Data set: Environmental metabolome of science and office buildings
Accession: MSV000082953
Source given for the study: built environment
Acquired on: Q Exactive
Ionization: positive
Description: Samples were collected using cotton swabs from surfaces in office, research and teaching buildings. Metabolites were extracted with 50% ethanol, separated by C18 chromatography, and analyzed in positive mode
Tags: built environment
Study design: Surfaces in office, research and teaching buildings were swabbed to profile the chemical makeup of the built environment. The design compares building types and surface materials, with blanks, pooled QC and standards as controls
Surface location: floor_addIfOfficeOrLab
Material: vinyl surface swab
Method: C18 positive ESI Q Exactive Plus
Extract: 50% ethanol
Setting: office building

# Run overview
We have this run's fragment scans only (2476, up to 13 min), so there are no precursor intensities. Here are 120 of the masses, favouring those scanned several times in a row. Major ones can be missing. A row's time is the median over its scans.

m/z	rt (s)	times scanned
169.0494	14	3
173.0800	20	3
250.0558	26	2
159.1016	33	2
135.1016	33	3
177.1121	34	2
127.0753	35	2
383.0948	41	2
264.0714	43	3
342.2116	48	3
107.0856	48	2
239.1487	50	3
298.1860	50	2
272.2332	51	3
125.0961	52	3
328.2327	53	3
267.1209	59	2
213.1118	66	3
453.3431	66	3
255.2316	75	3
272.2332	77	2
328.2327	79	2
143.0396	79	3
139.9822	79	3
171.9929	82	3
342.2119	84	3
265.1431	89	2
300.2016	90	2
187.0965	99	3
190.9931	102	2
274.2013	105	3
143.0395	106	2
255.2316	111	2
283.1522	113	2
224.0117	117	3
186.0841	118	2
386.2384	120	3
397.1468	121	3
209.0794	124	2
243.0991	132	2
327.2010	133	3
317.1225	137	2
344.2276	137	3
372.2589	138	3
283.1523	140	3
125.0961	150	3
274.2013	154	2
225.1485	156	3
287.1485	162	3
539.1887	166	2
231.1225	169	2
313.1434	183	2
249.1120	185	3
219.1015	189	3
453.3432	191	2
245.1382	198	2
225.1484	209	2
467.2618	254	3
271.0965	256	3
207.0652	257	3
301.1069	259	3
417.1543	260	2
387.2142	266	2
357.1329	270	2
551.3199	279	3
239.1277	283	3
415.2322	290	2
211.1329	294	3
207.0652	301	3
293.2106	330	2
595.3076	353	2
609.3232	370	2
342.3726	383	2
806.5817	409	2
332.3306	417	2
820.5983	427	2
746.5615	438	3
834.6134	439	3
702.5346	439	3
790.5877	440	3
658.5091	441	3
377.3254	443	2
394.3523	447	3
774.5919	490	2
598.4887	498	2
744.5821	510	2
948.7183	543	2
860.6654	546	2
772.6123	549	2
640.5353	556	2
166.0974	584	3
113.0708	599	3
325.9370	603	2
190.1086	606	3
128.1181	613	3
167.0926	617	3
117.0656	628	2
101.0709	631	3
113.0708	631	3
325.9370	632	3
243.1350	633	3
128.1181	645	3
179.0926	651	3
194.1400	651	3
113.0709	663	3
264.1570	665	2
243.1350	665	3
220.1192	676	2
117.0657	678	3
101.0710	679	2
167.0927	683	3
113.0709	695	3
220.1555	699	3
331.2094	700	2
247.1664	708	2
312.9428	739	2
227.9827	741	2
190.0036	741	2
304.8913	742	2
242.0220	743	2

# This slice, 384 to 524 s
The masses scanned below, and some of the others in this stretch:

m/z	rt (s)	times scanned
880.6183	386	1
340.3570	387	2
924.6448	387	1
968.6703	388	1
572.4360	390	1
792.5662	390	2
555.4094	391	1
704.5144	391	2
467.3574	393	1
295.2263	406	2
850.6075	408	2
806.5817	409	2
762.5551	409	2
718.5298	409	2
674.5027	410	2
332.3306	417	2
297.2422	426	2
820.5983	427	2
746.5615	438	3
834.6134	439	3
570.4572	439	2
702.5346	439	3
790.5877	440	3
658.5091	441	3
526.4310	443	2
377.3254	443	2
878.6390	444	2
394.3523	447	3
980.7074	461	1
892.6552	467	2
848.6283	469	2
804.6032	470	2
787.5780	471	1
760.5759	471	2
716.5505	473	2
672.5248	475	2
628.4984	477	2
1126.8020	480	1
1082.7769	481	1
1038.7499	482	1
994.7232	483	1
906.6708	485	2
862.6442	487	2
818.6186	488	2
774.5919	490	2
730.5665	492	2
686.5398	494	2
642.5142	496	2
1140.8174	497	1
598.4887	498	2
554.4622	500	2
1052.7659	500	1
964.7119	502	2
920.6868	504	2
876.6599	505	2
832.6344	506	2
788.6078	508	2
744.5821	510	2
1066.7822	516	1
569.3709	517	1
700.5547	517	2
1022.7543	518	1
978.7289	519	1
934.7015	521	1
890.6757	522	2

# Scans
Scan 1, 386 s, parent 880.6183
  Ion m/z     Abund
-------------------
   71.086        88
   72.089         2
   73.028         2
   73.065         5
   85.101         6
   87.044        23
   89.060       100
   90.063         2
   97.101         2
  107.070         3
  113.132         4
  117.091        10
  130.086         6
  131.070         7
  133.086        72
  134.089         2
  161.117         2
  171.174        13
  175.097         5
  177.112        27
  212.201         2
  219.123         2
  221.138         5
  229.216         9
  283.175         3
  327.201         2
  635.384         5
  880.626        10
Ion C42H90NO17+, likely [M+NH4]+ of C42H86O17; structure open.
Chance of each structure for C42H86O17 [M+NH4]+: CCCCCCCCCCOCCOCCOCCOCCOCCOCCOCCOCCOCCOCCOCCOCCOCCOCCOCCOCCO (0.47); something else (0.53)
Peak formulas, by exact mass: 71.086 C5H11+; 73.065 C4H9O+; 85.101 C6H13+; 87.044 C4H7O2+; 89.060 C4H9O2+; 113.132 C8H17+; 117.091 C6H13O2+; 131.070 C6H11O3+; 133.086 C6H13O3+; 171.174 C11H23O+; 175.097 C8H15O4+; 177.112 C8H17O4+; 221.138 C10H21O5+; 229.216 C14H29O2+; 635.384 C28H59O15+; 880.626 precursor

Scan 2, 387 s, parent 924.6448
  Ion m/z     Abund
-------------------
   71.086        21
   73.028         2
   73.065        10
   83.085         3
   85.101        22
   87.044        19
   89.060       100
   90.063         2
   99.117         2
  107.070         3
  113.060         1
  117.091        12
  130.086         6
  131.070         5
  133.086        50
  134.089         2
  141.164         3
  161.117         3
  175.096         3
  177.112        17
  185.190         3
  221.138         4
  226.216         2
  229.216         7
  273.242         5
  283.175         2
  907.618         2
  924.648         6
[M+NH4]+ of C44H90O18; a weak lead is CCCCCCCCCCOCCOCCOCCOCCOCCOCCOCCOCCOCCOCCOCCOCCOCCOCCOCCOCCOCCO or something close to it.
Chance of each structure for C44H90O18 [M+NH4]+: CCCCCCCCCCOCCOCCOCCOCCOCCOCCOCCOCCOCCOCCOCCOCCOCCOCCOCCOCCOCCO (0.41); something else (0.59)
Peak formulas, by exact mass: 71.086 C5H11+; 73.065 C4H9O+; 85.101 C6H13+; 87.044 C4H7O2+; 89.060 C4H9O2+; 117.091 C6H13O2+; 131.070 C6H11O3+; 133.086 C6H13O3+; 177.112 C8H17O4+; 229.216 C14H29O2+; 273.242 C16H33O3+; 924.648 precursor

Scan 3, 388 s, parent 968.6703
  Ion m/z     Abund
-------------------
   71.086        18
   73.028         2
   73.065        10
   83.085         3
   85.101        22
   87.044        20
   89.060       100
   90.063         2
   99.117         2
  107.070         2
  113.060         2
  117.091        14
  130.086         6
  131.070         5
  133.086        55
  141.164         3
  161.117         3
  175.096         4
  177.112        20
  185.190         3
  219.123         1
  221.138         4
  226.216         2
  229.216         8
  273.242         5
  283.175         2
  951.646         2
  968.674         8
Ion C46H98NO19+, likely [M+NH4]+ of C46H94O19; structure open.
Peak formulas, by exact mass: 71.086 C5H11+; 73.065 C4H9O+; 85.101 C6H13+; 87.044 C4H7O2+; 89.060 C4H9O2+; 117.091 C6H13O2+; 131.070 C6H11O3+; 133.086 C6H13O3+; 177.112 C8H17O4+; 221.138 C10H21O5+; 229.216 C14H29O2+; 273.242 C16H33O3+; 968.674 precursor

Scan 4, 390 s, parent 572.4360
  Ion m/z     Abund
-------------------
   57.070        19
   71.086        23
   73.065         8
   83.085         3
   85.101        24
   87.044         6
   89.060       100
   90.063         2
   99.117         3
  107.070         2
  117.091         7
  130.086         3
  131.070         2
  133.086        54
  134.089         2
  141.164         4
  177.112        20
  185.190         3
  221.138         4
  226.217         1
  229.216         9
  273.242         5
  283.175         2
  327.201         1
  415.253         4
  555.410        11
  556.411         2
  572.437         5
[M+NH4]+ of C28H58O10; a weak lead is CCCCCCCCCCOCCOCCOCCOCCOCCOCCOCCOCCOCCO or something close to it. Likely class: Organooxygen compounds.
Peak formulas, by exact mass: 57.070 C4H9+; 71.086 C5H11+; 73.065 C4H9O+; 85.101 C6H13+; 87.044 C4H7O2+; 89.060 C4H9O2+; 117.091 C6H13O2+; 133.086 C6H13O3+; 177.112 C8H17O4+; 229.216 C14H29O2+; 273.242 C16H33O3+; 415.253 C18H39O10+; 555.410 C28H59O10+ (NH3 lost); 572.437 precursor

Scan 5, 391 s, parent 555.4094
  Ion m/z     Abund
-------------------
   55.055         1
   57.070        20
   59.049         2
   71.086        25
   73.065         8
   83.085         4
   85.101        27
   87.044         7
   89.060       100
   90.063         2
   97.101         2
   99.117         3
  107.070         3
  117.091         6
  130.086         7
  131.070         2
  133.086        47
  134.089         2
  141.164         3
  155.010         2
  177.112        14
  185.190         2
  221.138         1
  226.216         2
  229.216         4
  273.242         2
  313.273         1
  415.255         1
Appears at about the same time as scan 4, and the two masses fit one molecule, C28H58O10, as [M+NH4]+ there and [M+H]+ here. [M+H]+ of C28H58O10; a weak lead is CCCCCCCCCCOCCOCCOCCOCCOCCOCCOCCOCCOCCO or something close to it. Likely class: Organooxygen compounds.
Peak formulas, by exact mass: 57.070 C4H9+; 71.086 C5H11+; 73.065 C4H9O+; 85.101 C6H13+; 87.044 C4H7O2+; 89.060 C4H9O2+; 117.091 C6H13O2+; 133.086 C6H13O3+; 177.112 C8H17O4+; 229.216 C14H29O2+

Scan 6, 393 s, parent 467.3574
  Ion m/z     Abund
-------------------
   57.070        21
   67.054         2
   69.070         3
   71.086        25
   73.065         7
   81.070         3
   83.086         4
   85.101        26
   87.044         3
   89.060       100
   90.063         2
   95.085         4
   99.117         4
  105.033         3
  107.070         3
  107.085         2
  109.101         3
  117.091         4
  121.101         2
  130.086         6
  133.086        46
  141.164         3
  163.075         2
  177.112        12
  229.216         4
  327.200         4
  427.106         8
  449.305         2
[M+H]+ of C24H50O8; a weak lead is CCCCCCCCCCOCCOCCOCCOCCOCCOCCOCCO or something close to it. Likely class: Organooxygen compounds.
Peak formulas, by exact mass: 57.070 C4H9+; 71.086 C5H11+; 73.065 C4H9O+; 83.086 C6H11+; 85.101 C6H13+; 89.060 C4H9O2+; 117.091 C6H13O2+; 133.086 C6H13O3+; 177.112 C8H17O4+

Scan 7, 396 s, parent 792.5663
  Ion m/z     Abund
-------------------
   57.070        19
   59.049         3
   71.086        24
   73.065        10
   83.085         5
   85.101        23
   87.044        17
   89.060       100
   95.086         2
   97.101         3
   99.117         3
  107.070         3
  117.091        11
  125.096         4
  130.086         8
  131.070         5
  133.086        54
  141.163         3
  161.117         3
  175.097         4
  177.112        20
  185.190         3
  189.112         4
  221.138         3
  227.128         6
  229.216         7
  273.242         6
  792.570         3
[M+NH4]+ of C38H78O15; a weak lead is CCCCCCCCCCOCCOCCOCCOCCOCCOCCOCCOCCOCCOCCOCCOCCOCCOCCO or something close to it. Likely class: Organooxygen compounds.
Peak formulas, by exact mass: 57.070 C4H9+; 71.086 C5H11+; 73.065 C4H9O+; 83.085 C6H11+; 85.101 C6H13+; 87.044 C4H7O2+; 89.060 C4H9O2+; 117.091 C6H13O2+; 125.096 C8H13O+; 131.070 C6H11O3+; 133.086 C6H13O3+; 177.112 C8H17O4+; 227.128 C12H19O4+; 229.216 C14H29O2+; 273.242 C16H33O3+; 792.570 precursor

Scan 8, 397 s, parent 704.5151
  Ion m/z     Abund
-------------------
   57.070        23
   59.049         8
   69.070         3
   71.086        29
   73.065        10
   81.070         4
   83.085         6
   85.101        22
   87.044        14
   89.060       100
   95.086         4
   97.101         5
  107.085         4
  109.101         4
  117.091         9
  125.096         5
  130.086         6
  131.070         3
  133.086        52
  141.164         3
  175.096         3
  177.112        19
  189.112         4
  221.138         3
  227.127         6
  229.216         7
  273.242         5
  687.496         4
[M+NH4]+ of C34H70O13; a weak lead is CCCCCCCCCCOCCOCCOCCOCCOCCOCCOCCOCCOCCOCCOCCOCCO or something close to it. Likely class: Organooxygen compounds.
Peak formulas, by exact mass: 57.070 C4H9+; 59.049 C3H7O+; 71.086 C5H11+; 73.065 C4H9O+; 81.070 C6H9+; 83.085 C6H11+; 85.101 C6H13+; 87.044 C4H7O2+; 89.060 C4H9O2+; 97.101 C7H13+; 107.085 C8H11+; 117.091 C6H13O2+; 125.096 C8H13O+; 133.086 C6H13O3+; 177.112 C8H17O4+; 189.112 C9H17O4+; 227.127 C12H19O4+; 229.216 C14H29O2+; 273.242 C16H33O3+

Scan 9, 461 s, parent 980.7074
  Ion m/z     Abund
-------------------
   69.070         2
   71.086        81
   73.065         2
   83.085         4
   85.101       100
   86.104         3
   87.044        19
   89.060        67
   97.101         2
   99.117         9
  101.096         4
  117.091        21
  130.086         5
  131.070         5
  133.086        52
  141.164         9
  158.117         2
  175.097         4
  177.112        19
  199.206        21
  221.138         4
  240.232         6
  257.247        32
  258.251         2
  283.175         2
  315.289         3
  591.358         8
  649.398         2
Ion C48H102NO18+, likely [M+NH4]+ of C48H98O18; structure open.
Chance of each structure for C48H98O18 [M+NH4]+: CCCCCCCCCCOCC(C)OCC(C)OCC(C)OCC(C)OCCOCCOCCOCCOCCOCCOCCOCCOCCOCCOCCOCCOCCO (in silico) (0.12); something else (0.88)
Peak formulas, by exact mass: 71.086 C5H11+; 83.085 C6H11+; 85.101 C6H13+; 87.044 C4H7O2+; 89.060 C4H9O2+; 99.117 C7H15+; 117.091 C6H13O2+; 131.070 C6H11O3+; 133.086 C6H13O3+; 141.164 C10H21+; 175.097 C8H15O4+; 177.112 C8H17O4+; 199.206 C13H27O+; 240.232 C15H30NO+; 257.247 C16H33O2+; 591.358 C26H55O14+

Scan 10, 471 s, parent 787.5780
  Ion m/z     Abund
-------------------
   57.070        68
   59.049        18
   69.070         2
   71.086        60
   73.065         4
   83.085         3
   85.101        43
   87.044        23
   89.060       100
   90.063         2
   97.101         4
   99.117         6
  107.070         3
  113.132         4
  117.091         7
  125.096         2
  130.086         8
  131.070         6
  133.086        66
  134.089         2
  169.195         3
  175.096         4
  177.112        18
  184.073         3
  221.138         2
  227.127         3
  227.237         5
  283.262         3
[M+H]+ of C40H82O14; a weak lead is CCCCCCCCCCCCCCOCCOCCOCCOCCOCCOCCOCCOCCOCCOCCOCCOCCOCCO or something close to it.
Chance of each structure for C40H82O14 [M+H]+: CCCCCCCCCCCCCCOCCOCCOCCOCCOCCOCCOCCOCCOCCOCCOCCOCCOCCO (0.41); something else (0.59)
Peak formulas, by exact mass: 57.070 C4H9+; 59.049 C3H7O+; 71.086 C5H11+; 85.101 C6H13+; 87.044 C4H7O2+; 89.060 C4H9O2+; 99.117 C7H15+; 117.091 C6H13O2+; 131.070 C6H11O3+; 133.086 C6H13O3+; 175.096 C8H15O4+; 177.112 C8H17O4+; 227.237 C15H31O+

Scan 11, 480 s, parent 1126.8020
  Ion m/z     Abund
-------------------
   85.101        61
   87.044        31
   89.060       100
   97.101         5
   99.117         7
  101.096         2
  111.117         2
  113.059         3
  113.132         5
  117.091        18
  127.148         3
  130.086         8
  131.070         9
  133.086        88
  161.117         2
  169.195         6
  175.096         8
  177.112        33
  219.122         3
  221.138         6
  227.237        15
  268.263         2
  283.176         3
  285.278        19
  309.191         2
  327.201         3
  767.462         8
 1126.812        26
By mass alone: 169.195 C12H25+, 133.086 C6H13O3+, 131.070 C6H11O3+, 130.086 C6H12NO2+, 117.091 C6H13O2+, 99.117 C7H15+, 89.060 C4H9O2+, 87.044 C4H7O2+, 85.101 C6H13+. Possible markers: 133.086 (polyethylene glycol unit), 89.060 (polyethylene glycol unit). Formula: undetermined. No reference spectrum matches.

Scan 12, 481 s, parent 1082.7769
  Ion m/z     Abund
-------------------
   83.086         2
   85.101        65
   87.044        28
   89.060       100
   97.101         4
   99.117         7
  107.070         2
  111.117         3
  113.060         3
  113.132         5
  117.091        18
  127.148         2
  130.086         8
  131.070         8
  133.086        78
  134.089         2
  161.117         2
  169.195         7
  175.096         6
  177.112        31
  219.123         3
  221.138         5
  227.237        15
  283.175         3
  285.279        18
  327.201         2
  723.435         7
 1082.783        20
Ion C53H112NO20+, likely [M+NH4]+ of C53H108O20; structure open.
Chance of each structure for C53H108O20 [M+NH4]+: CCCCCCCCCCCCCCCOCCOCCOCCOCCOCCOCCOCCOCCOCCOCCOCCOCCOCCOCCOCCOCCOCCOCCOCCO (0.23); CCCCCCCCCCCCCOCC(C)OCC(C)OCCOCCOCCOCCOCCOCCOCCOCCOCCOCCOCCOCCOCCOCCOCCOCCOCCO (in silico) (0.03); CCCCCCCCCCCCOCCOCCOCCOCCOCCOCCOCCOCCOCCOCCOCCOCCOCCOCCOCCOCCOCCOCCOCCOC(C)C (in silico) (0.03); something else (0.71)
Peak formulas, by exact mass: 85.101 C6H13+; 87.044 C4H7O2+; 89.060 C4H9O2+; 99.117 C7H15+; 113.132 C8H17+; 117.091 C6H13O2+; 131.070 C6H11O3+; 133.086 C6H13O3+; 169.195 C12H25+; 175.096 C8H15O4+; 177.112 C8H17O4+; 221.138 C10H21O5+; 227.237 C15H31O+; 285.279 C18H37O2+; 723.435 C32H67O17+; 1082.783 precursor

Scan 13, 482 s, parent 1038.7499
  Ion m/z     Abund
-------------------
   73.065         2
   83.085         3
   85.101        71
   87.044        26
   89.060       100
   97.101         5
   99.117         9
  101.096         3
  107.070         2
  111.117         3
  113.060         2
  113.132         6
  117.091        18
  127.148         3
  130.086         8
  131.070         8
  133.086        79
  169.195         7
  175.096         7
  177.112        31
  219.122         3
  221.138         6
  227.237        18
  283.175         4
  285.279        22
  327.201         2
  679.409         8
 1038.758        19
Tentative composition C51H108NO19+.
Chance of each structure for C51H104O19 [M+NH4]+: CCCCCCCCCCCCCCCOCCOCCOCCOCCOCCOCCOCCOCCOCCOCCOCCOCCOCCOCCOCCOCCOCCOCCO (0.19); CCCCCCCCCCCCCOCC(C)OCC(C)OCCOCCOCCOCCOCCOCCOCCOCCOCCOCCOCCOCCOCCOCCOCCOCCO (in silico) (0.03); CCCCCCCCCCCCCOCCOCCOCCOCCOCCOCCOCCOCCOCCOCCOCCOCCOCCOCCOCCOCCOCCOCCOCC (in silico) (0.03); something else (0.75)
Peak formulas, by exact mass: 85.101 C6H13+; 87.044 C4H7O2+; 89.060 C4H9O2+; 97.101 C7H13+; 99.117 C7H15+; 113.132 C8H17+; 117.091 C6H13O2+; 131.070 C6H11O3+; 133.086 C6H13O3+; 169.195 C12H25+; 175.096 C8H15O4+; 177.112 C8H17O4+; 221.138 C10H21O5+; 227.237 C15H31O+; 285.279 C18H37O2+; 679.409 C30H63O16+; 1038.758 precursor

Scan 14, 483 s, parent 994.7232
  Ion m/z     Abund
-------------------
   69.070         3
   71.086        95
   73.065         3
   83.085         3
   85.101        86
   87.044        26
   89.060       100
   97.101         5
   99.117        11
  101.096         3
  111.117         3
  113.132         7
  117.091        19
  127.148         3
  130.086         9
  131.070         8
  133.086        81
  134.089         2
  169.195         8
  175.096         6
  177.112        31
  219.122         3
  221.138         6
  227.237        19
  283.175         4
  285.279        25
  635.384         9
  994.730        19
Ion C49H104NO18+, likely [M+NH4]+ of C49H100O18; structure open.
Chance of each structure for C49H100O18 [M+NH4]+: CCCCCCCCCCCCCCCOCCOCCOCCOCCOCCOCCOCCOCCOCCOCCOCCOCCOCCOCCOCCOCCOCCO (0.44); something else (0.56)
Peak formulas, by exact mass: 71.086 C5H11+; 85.101 C6H13+; 87.044 C4H7O2+; 89.060 C4H9O2+; 97.101 C7H13+; 99.117 C7H15+; 113.132 C8H17+; 117.091 C6H13O2+; 131.070 C6H11O3+; 133.086 C6H13O3+; 169.195 C12H25+; 175.096 C8H15O4+; 177.112 C8H17O4+; 221.138 C10H21O5+; 227.237 C15H31O+; 285.279 C18H37O2+; 635.384 C28H59O15+; 994.730 precursor

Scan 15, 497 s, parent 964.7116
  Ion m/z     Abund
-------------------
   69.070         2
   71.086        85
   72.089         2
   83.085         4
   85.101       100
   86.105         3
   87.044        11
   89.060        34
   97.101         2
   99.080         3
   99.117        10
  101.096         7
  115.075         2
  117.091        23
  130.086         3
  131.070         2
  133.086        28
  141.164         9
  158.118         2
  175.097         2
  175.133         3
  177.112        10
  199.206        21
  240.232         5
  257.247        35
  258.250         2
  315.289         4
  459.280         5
Ion C48H102NO17+, likely [M+NH4]+ of C48H98O17; structure open.
Chance of each structure for C48H98O17 [M+NH4]+: CCCCCCCCCCOCC(C)OCC(C)OCC(C)OCC(C)OCC(C)OCC(C)OCCOCCOCCOCCOCCOCCOCCOCCOCCOCCO (in silico) (0.19); something else (0.81)
Peak formulas, by exact mass: 71.086 C5H11+; 83.085 C6H11+; 85.101 C6H13+; 87.044 C4H7O2+; 89.060 C4H9O2+; 99.117 C7H15+; 101.096 C6H13O+; 117.091 C6H13O2+; 133.086 C6H13O3+; 141.164 C10H21+; 177.112 C8H17O4+; 199.206 C13H27O+; 240.232 C15H30NO+; 257.247 C16H33O2+; 459.280 C20H43O11+

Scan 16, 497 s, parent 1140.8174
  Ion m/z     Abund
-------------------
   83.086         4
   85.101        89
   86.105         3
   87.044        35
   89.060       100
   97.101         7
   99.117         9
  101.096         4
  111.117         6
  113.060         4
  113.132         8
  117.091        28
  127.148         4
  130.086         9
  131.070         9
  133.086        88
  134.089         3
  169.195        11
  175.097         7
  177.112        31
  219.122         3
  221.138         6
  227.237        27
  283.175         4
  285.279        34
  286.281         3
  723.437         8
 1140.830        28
Ion C56H118NO21+, likely [M+NH4]+ of C56H114O21; structure open.
Chance of each structure for C56H114O21 [M+NH4]+: Polyethylene glycol cetyl ether, CCCCCCCCCCCCCCCCOCCOCCOCCOCCOCCOCCOCCOCCOCCOCCOCCOCCOCCOCCOCCOCCOCCOCCOCCOCCO (0.37); something else (0.63)
Peak formulas, by exact mass: 85.101 C6H13+; 87.044 C4H7O2+; 89.060 C4H9O2+; 97.101 C7H13+; 99.117 C7H15+; 111.117 C8H15+; 113.132 C8H17+; 117.091 C6H13O2+; 131.070 C6H11O3+; 133.086 C6H13O3+; 169.195 C12H25+; 175.097 C8H15O4+; 177.112 C8H17O4+; 221.138 C10H21O5+; 227.237 C15H31O+; 285.279 C18H37O2+; 723.437 C32H67O17+; 1140.830 precursor

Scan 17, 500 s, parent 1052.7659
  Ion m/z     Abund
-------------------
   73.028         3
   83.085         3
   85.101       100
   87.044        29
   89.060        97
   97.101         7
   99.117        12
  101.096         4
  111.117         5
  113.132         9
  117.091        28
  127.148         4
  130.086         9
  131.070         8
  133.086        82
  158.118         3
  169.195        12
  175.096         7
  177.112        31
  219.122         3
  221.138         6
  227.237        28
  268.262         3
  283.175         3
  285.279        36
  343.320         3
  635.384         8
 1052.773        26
[M+NH4]+ of C52H106O19; a weak lead is CCCCCCCCCCCCCCCCOCCOCCOCCOCCOCCOCCOCCOCCOCCOCCOCCOCCOCCOCCOCCOCCOCCOCCO or something close to it.
Peak formulas, by exact mass: 85.101 C6H13+; 87.044 C4H7O2+; 89.060 C4H9O2+; 97.101 C7H13+; 99.117 C7H15+; 101.096 C6H13O+; 111.117 C8H15+; 113.132 C8H17+; 117.091 C6H13O2+; 131.070 C6H11O3+; 133.086 C6H13O3+; 169.195 C12H25+; 175.096 C8H15O4+; 177.112 C8H17O4+; 221.138 C10H21O5+; 227.237 C15H31O+; 285.279 C18H37O2+; 635.384 C28H59O15+; 1052.773 precursor

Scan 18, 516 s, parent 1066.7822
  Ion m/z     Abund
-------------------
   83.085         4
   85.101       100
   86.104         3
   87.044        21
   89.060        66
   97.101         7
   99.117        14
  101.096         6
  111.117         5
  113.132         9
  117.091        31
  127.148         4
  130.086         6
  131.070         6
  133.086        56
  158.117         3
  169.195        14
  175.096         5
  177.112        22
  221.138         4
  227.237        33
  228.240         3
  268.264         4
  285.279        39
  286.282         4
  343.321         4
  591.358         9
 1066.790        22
Tentative composition C53H112NO19+.
Peak formulas, by exact mass: 85.101 C6H13+; 87.044 C4H7O2+; 89.060 C4H9O2+; 97.101 C7H13+; 99.117 C7H15+; 101.096 C6H13O+; 111.117 C8H15+; 113.132 C8H17+; 117.091 C6H13O2+; 127.148 C9H19+; 131.070 C6H11O3+; 133.086 C6H13O3+; 169.195 C12H25+; 175.096 C8H15O4+; 177.112 C8H17O4+; 221.138 C10H21O5+; 227.237 C15H31O+; 268.264 C17H34NO+; 285.279 C18H37O2+; 591.358 C26H55O14+; 1066.790 precursor

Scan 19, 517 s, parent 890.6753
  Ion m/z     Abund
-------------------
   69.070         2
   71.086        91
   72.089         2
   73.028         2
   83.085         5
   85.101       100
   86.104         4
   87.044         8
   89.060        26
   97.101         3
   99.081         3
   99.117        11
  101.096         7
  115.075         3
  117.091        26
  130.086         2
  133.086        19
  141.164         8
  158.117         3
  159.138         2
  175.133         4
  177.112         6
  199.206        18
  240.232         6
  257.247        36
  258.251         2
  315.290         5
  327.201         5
Ion C45H96NO15+, likely [M+NH4]+ of C45H92O15; structure open. Likely class: Organooxygen compounds.
Chance of each structure for C45H92O15 [M+NH4]+: CCCCCCCCCCCCOCC(C)OCC(C)OCC(C)OCC(C)OCC(C)OCCOCCOCCOCCOCCOCCOCCOCCOCCO (in silico) (0.09); CCCCCCCCCCCCOCC(C)OCC(C)OCC(C)OCCOCCOCCOCCOCCOCCOCCOCCOCCOCCOCCOCC (in silico) (0.04); something else (0.87)
Peak formulas, by exact mass: 71.086 C5H11+; 83.085 C6H11+; 85.101 C6H13+; 87.044 C4H7O2+; 89.060 C4H9O2+; 99.117 C7H15+; 101.096 C6H13O+; 117.091 C6H13O2+; 133.086 C6H13O3+; 141.164 C10H21+; 177.112 C8H17O4+; 199.206 C13H27O+; 240.232 C15H30NO+; 257.247 C16H33O2+; 315.290 C19H39O3+; 327.201 C14H31O8+

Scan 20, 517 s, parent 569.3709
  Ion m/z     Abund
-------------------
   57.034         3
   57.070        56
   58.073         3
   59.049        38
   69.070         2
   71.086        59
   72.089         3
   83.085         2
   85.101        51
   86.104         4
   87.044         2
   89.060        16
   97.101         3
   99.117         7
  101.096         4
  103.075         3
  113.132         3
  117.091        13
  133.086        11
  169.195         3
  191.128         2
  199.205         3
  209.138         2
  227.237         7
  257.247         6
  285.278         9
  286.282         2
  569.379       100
By mass alone: 133.086 C6H13O3+, 117.091 C6H13O2+, 103.075 C5H11O2+, 101.096 C6H13O+, 99.117 C7H15+, 97.101 C7H13+, 89.060 C4H9O2+, 85.101 C6H13+, 71.086 C5H11+, 59.049 C3H7O+, 57.070 C4H9+, 57.034 C3H5O+. Possible markers: 133.086 (polyethylene glycol unit), 89.060 (polyethylene glycol unit). Formula: undetermined. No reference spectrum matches.

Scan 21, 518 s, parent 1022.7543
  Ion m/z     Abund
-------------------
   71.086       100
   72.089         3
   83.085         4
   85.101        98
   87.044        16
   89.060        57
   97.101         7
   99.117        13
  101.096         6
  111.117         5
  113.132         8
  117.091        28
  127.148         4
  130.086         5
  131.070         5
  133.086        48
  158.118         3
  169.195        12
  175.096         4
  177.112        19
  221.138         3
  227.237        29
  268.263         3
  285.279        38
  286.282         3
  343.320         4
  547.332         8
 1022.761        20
Tentative composition C51H108NO18+. The call may need more than this one scan.
Peak formulas, by exact mass: 71.086 C5H11+; 85.101 C6H13+; 87.044 C4H7O2+; 89.060 C4H9O2+; 97.101 C7H13+; 99.117 C7H15+; 101.096 C6H13O+; 111.117 C8H15+; 113.132 C8H17+; 117.091 C6H13O2+; 127.148 C9H19+; 131.070 C6H11O3+; 133.086 C6H13O3+; 169.195 C12H25+; 175.096 C8H15O4+; 177.112 C8H17O4+; 227.237 C15H31O+; 285.279 C18H37O2+; 343.320 C21H43O3+; 1022.761 precursor

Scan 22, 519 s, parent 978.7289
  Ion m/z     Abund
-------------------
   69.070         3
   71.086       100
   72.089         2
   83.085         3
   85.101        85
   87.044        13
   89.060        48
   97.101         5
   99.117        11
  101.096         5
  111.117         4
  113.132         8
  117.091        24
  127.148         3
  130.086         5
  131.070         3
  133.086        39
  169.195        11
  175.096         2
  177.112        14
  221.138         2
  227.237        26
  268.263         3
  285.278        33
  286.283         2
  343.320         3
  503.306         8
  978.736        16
By mass alone: 169.195 C12H25+, 133.086 C6H13O3+, 117.091 C6H13O2+, 113.132 C8H17+, 101.096 C6H13O+, 99.117 C7H15+, 97.101 C7H13+, 89.060 C4H9O2+, 87.044 C4H7O2+, 85.101 C6H13+, 71.086 C5H11+. Possible markers: 133.086 (polyethylene glycol unit), 89.060 (polyethylene glycol unit). Formula: undetermined. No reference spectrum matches.

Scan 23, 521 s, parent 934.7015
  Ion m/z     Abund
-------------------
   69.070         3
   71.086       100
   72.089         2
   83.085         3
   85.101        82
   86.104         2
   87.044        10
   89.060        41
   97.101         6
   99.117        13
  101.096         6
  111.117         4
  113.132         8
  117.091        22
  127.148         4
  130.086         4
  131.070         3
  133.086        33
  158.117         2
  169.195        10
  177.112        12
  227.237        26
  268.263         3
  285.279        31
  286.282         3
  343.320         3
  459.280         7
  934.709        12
Ion C47H100NO16+, likely [M+NH4]+ of C47H96O16; structure open.
Peak formulas, by exact mass: 71.086 C5H11+; 85.101 C6H13+; 87.044 C4H7O2+; 89.060 C4H9O2+; 97.101 C7H13+; 99.117 C7H15+; 101.096 C6H13O+; 111.117 C8H15+; 113.132 C8H17+; 117.091 C6H13O2+; 133.086 C6H13O3+; 169.195 C12H25+; 177.112 C8H17O4+; 227.237 C15H31O+; 285.279 C18H37O2+; 459.280 C20H43O11+; 934.709 precursor

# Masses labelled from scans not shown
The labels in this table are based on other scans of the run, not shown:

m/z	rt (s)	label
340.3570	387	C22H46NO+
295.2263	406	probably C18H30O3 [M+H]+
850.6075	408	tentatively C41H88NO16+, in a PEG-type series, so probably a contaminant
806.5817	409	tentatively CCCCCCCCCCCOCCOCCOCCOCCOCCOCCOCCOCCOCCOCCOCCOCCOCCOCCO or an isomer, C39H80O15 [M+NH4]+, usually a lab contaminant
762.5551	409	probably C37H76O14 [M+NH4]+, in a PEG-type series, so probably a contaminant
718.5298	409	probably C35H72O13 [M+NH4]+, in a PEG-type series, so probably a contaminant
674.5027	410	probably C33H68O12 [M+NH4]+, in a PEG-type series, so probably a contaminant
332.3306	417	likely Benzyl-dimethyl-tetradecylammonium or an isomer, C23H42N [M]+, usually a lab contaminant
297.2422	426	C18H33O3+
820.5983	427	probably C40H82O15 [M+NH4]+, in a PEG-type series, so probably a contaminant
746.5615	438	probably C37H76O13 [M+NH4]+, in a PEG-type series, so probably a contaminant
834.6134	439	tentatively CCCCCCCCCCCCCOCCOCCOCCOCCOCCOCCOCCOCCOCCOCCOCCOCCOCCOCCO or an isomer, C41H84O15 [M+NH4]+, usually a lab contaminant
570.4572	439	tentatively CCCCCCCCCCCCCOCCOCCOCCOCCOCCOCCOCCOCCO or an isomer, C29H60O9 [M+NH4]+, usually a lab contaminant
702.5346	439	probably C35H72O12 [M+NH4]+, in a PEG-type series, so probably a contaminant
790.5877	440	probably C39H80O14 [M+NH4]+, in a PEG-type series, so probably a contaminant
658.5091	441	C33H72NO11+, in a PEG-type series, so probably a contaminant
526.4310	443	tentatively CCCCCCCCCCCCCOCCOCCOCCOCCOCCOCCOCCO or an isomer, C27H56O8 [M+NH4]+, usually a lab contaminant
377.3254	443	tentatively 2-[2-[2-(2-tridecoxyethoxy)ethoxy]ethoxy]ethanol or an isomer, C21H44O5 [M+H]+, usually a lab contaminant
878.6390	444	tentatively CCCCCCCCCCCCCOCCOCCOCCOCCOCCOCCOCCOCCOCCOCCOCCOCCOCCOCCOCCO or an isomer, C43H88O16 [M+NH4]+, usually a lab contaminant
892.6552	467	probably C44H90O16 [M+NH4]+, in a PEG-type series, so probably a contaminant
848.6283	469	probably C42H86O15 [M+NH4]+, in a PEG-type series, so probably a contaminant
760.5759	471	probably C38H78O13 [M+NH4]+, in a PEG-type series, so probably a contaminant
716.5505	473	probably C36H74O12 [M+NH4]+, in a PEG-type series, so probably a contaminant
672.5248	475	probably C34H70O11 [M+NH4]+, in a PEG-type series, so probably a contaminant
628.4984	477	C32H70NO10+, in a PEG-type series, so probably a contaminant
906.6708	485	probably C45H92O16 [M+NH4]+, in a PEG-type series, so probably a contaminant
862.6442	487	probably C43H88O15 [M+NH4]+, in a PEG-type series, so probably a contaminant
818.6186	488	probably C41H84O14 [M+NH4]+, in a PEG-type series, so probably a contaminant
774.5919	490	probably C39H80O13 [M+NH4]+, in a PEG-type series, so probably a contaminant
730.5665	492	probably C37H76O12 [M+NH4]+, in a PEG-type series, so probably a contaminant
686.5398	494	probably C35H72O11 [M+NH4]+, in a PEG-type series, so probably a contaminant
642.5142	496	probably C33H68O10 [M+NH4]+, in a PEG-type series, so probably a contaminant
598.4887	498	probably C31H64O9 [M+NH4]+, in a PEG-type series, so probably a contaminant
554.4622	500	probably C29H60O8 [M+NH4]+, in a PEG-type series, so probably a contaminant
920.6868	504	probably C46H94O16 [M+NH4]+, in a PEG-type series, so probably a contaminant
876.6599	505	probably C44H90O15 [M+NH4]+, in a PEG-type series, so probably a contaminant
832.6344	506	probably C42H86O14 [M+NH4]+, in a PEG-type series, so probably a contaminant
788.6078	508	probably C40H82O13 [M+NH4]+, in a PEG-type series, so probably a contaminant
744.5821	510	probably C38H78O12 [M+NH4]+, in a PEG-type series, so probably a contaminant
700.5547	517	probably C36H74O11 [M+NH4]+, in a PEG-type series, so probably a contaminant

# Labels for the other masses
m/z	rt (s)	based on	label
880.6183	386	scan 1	probably C42H86O17 [M+NH4]+, in a PEG-type series, so probably a contaminant
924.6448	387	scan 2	tentatively CCCCCCCCCCOCCOCCOCCOCCOCCOCCOCCOCCOCCOCCOCCOCCOCCOCCOCCOCCOCCO or an isomer, C44H90O18 [M+NH4]+, usually a lab contaminant
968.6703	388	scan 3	probably C46H94O19 [M+NH4]+, in a PEG-type series, so probably a contaminant
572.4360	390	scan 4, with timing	probably [M+NH4]+ of the molecule that gives 555.4094 (tentatively CCCCCCCCCCOCCOCCOCCOCCOCCOCCOCCOCCOCCO or an isomer), usually a lab contaminant
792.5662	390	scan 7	tentatively CCCCCCCCCCOCCOCCOCCOCCOCCOCCOCCOCCOCCOCCOCCOCCOCCOCCO or an isomer, C38H78O15 [M+NH4]+, usually a lab contaminant
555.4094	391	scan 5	tentatively CCCCCCCCCCOCCOCCOCCOCCOCCOCCOCCOCCOCCO or an isomer, C28H58O10 [M+H]+, usually a lab contaminant
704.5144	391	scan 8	tentatively CCCCCCCCCCOCCOCCOCCOCCOCCOCCOCCOCCOCCOCCOCCOCCO or an isomer, C34H70O13 [M+NH4]+, usually a lab contaminant
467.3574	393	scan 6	tentatively CCCCCCCCCCOCCOCCOCCOCCOCCOCCOCCO or an isomer, C24H50O8 [M+H]+, usually a lab contaminant
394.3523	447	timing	probably [M+NH4]+ of the molecule that gives 377.3254 (C21H44O5), usually a lab contaminant
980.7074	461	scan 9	probably C48H98O18 [M+NH4]+, in a PEG-type series, so probably a contaminant
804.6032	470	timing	probably [M+NH4]+ of the molecule that gives 787.5780 (C40H82O14), usually a lab contaminant
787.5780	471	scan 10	tentatively CCCCCCCCCCCCCCOCCOCCOCCOCCOCCOCCOCCOCCOCCOCCOCCOCCOCCO or an isomer, C40H82O14 [M+H]+, usually a lab contaminant
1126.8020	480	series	probably a PEG-type polymer or detergent, in a series 44.026 Da apart in neutral mass
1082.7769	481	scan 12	probably C53H108O20 [M+NH4]+, in a PEG-type series, so probably a contaminant
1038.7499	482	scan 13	tentatively C51H108NO19+, in a PEG-type series, so probably a contaminant
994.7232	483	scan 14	probably C49H100O18 [M+NH4]+, in a PEG-type series, so probably a contaminant
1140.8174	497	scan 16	probably C56H114O21 [M+NH4]+
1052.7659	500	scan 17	tentatively CCCCCCCCCCCCCCCCOCCOCCOCCOCCOCCOCCOCCOCCOCCOCCOCCOCCOCCOCCOCCOCCOCCOCCO or an isomer, C52H106O19 [M+NH4]+, usually a lab contaminant
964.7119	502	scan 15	probably C48H98O17 [M+NH4]+, in a PEG-type series, so probably a contaminant
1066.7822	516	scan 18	tentatively C53H112NO19+, in a PEG-type series, so probably a contaminant
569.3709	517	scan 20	unknown
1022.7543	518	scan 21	tentatively C51H108NO18+, in a PEG-type series, so probably a contaminant
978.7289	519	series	probably a PEG-type polymer or detergent, in a series 44.026 Da apart in neutral mass
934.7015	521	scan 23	probably C47H96O16 [M+NH4]+, in a PEG-type series, so probably a contaminant
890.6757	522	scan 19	probably C45H92O15 [M+NH4]+, in a PEG-type series, so probably a contaminant

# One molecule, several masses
- At 391 s, 2 masses probably come from one molecule, tentatively CCCCCCCCCCOCCOCCOCCOCCOCCOCCOCCOCCOCCO or an isomer (C28H58O10), usually a lab contaminant: 555.4094 [M+H]+ and 572.4360 [M+NH4]+.
- At 443 s, 2 masses probably come from one molecule, tentatively 2-[2-[2-(2-tridecoxyethoxy)ethoxy]ethoxy]ethanol or an isomer (C21H44O5), usually a lab contaminant: 377.3254 [M+H]+ and 394.3523 [M+NH4]+.
- At 471 s, 2 masses probably come from one molecule, tentatively CCCCCCCCCCCCCCOCCOCCOCCOCCOCCOCCOCCOCCOCCOCCOCCOCCOCCO or an isomer (C40H82O14), usually a lab contaminant: 787.5780 [M+H]+ and 804.6032 [M+NH4]+.